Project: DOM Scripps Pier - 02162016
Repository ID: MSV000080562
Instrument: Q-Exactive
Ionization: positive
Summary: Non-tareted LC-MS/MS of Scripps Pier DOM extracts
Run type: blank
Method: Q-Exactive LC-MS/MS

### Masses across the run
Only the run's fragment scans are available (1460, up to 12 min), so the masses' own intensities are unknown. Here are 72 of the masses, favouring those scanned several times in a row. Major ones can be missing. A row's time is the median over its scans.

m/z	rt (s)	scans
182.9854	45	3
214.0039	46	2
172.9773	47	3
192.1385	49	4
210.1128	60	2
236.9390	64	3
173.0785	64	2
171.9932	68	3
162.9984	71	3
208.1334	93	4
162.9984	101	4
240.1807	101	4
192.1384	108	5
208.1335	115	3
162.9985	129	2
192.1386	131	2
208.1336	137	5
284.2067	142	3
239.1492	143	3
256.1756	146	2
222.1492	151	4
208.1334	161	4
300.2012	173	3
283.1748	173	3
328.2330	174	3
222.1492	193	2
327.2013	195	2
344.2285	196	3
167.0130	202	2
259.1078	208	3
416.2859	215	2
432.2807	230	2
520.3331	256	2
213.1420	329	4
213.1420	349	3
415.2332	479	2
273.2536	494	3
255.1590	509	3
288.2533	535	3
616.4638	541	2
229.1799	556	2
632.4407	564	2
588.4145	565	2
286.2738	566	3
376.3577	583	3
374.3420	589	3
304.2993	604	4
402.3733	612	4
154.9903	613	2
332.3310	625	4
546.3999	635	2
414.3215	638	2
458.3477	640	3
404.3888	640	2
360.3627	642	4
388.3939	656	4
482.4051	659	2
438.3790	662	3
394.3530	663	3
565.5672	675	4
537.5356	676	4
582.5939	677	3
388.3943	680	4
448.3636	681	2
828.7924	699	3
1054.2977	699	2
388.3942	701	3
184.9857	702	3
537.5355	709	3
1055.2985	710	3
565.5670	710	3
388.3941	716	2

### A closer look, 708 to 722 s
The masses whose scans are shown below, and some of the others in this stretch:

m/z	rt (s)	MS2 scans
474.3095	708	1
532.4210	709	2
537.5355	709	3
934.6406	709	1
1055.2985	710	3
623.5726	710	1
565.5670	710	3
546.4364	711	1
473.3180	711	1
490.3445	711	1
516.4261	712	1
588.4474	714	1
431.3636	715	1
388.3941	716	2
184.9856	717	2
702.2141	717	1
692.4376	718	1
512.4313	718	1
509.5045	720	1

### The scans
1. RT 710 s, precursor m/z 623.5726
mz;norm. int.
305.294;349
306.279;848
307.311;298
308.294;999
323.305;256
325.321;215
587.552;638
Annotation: Ion formula probably C38H75N2O4+.
Peaks: 305.294 C20H37N2+ | 306.279 C20H36NO+ | 307.311 C20H39N2+ | 308.294 C20H38NO+ | 323.305 C20H39N2O+ | 325.321 C20H41N2O+ | 587.552 C38H71N2O2+ (2 H2O lost)

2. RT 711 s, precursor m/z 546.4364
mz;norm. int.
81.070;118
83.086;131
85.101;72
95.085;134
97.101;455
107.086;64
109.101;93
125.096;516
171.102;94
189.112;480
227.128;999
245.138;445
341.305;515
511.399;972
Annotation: Likely formula C30H56O7 ([M+NH4]+, ion C30H60NO7+). Class: Glycerolipids.
Peaks: 81.070 C6H9+ | 83.086 C6H11+ | 85.101 C6H13+ | 95.085 C7H11+ | 97.101 C7H13+ | 107.086 C8H11+ | 109.101 C8H13+ | 125.096 C8H13O+ | 171.102 C9H15O3+ | 189.112 C9H17O4+ | 227.128 C12H19O4+ | 245.138 C12H21O5+ | 341.305 C21H41O3+ | 511.399 C30H55O6+ (H2O + NH3 lost)

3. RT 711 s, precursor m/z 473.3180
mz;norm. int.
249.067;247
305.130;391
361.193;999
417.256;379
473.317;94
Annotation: Likely formula C29H45O3P ([M+H]+, ion C29H46O3P+). Class: Benzene and substituted derivatives.
Structure candidates for C29H45O3P [M+H]+, most likely first: CC(C)(C)c1ccc(OP(C)(=O)Oc2ccc(C(C)(C)C)cc2C(C)(C)C)c(C(C)(C)C)c1: 0.25 | bis(2,4-ditert-butylphenyl) methyl phosphite, COP(Oc1ccc(C(C)(C)C)cc1C(C)(C)C)Oc1ccc(C(C)(C)C)cc1C(C)(C)C: 0.14 | Cc1cc(C(C)(C)C)c(OP(O)Oc2ccc(C(C)(C)C)cc2C(C)(C)C)c(C(C)(C)C)c1: 0.11 | not listed: 0.50
Peaks: 249.067 C13H14O3P+ | 305.130 C17H22O3P+ | 361.193 C21H30O3P+ | 417.256 C25H38O3P+ (C4H8 lost) | 473.317 C29H46O3P+ (precursor)

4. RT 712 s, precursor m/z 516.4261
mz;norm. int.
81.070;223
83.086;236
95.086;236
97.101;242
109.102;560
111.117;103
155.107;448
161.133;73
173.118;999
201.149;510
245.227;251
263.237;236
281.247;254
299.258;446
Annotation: Likely formula C29H54O6 ([M+NH4]+, ion C29H58NO6+).
Peaks: 81.070 C6H9+ | 83.086 C6H11+ | 95.086 C7H11+ | 97.101 C7H13+ | 109.102 C8H13+ | 111.117 C8H15+ | 155.107 C9H15O2+ | 161.133 C12H17+ | 173.118 C9H17O3+ | 201.149 C11H21O3+ | 245.227 C18H29+ | 263.237 C18H31O+ | 281.247 C18H33O2+ | 299.258 C18H35O3+

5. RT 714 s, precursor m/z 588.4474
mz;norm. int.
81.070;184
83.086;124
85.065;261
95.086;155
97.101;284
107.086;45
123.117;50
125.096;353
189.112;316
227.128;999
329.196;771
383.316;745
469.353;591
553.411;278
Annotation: Ion formula probably C32H62NO8+.
Peaks: 81.070 C6H9+ | 83.086 C6H11+ | 85.065 C5H9O+ | 95.086 C7H11+ | 97.101 C7H13+ | 107.086 C8H11+ | 123.117 C9H15+ | 125.096 C8H13O+ | 189.112 C9H17O4+ | 227.128 C12H19O4+ | 329.196 C17H29O6+ | 383.316 C23H43O4+ | 469.353 C27H49O6+ | 553.411 C32H57O7+ (H2O + NH3 lost)

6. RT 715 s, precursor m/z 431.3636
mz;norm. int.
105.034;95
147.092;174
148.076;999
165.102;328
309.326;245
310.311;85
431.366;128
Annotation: Likely formula C27H46N2O2 ([M+H]+, ion C27H47N2O2+). Class: Benzene and substituted derivatives.
Peaks: 105.034 C7H5O+ | 147.092 C9H11N2+ | 148.076 C9H10NO+ | 165.102 C9H13N2O+ | 309.326 C20H41N2+ | 310.311 C20H40NO+ | 431.366 C27H47N2O2+ (precursor)

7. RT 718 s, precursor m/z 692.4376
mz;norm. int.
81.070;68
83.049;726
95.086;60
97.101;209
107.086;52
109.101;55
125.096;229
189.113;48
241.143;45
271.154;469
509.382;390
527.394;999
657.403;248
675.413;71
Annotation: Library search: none. No confident formula. Precursor loses H2O + NH3 to 657.403. By mass alone: 125.096 C8H13O+, 109.101 C8H13+, 107.086 C8H11+, 97.101 C7H13+, 95.086 C7H11+, 83.049 C5H7O+, 81.070 C6H9+.

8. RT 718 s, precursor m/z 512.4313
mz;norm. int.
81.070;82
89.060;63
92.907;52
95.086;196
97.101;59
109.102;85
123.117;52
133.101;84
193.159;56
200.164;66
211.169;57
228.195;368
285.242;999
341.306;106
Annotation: Ion formula probably C30H58NO5+. Class: Glycerolipids.
Peaks: 81.070 C6H9+ | 95.086 C7H11+ | 97.101 C7H13+ | 109.102 C8H13+ | 123.117 C9H15+ | 133.101 C10H13+ | 193.159 C13H21O+ | 200.164 C11H22NO2+ | 211.169 C13H23O2+ | 228.195 C13H26NO2+ | 285.242 C17H33O3+ | 341.306 C21H41O3+

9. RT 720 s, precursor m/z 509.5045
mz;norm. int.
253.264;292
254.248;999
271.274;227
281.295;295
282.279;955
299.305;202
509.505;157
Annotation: Likely formula C32H64N2O2 ([M+H]+, ion C32H65N2O2+). Class: Fatty Acyls.
Structure candidates for C32H64N2O2 [M+H]+, most likely first: N-[2-(tetradecanoylamino)ethyl]hexadecanamide, CCCCCCCCCCCCCCCC(=O)NCCNC(=O)CCCCCCCCCCCCC: 0.50 | not listed: 0.50
Peaks: 253.264 C16H33N2+ | 254.248 C16H32NO+ | 271.274 C16H35N2O+ | 281.295 C18H37N2+ | 282.279 C18H36NO+ | 299.305 C18H39N2O+ | 509.505 C32H65N2O2+ (precursor)

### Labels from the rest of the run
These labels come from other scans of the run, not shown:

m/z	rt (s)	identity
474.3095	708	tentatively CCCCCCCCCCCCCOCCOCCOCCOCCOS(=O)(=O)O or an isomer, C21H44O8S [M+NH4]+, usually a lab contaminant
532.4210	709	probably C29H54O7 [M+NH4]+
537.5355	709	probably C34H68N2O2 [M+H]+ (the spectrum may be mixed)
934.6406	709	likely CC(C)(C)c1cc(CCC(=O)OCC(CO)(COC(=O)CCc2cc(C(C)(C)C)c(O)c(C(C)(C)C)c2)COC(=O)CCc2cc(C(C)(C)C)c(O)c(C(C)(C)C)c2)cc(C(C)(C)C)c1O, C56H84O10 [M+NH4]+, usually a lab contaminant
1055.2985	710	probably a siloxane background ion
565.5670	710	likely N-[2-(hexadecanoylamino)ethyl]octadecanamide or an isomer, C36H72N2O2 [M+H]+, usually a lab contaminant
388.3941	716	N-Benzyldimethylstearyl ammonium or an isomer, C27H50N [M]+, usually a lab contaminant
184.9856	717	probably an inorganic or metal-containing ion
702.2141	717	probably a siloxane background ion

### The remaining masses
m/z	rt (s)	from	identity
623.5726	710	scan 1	tentatively C38H75N2O4+
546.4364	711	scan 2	probably C30H56O7 [M+NH4]+
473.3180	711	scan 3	probably C29H45O3P [M+H]+
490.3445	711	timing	probably [M+NH4]+ of the molecule that gives 473.3180 (C29H45O3P)
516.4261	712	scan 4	probably C29H54O6 [M+NH4]+
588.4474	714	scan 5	tentatively C32H62NO8+
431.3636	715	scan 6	probably C27H46N2O2 [M+H]+
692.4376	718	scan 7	unlabelled
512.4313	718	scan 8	tentatively C30H58NO5+
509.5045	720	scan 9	probably C32H64N2O2 [M+H]+

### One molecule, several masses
- At 711 s, 2 masses probably come from one molecule, C29H45O3P: 473.3180 [M+H]+ and 490.3445 [M+NH4]+.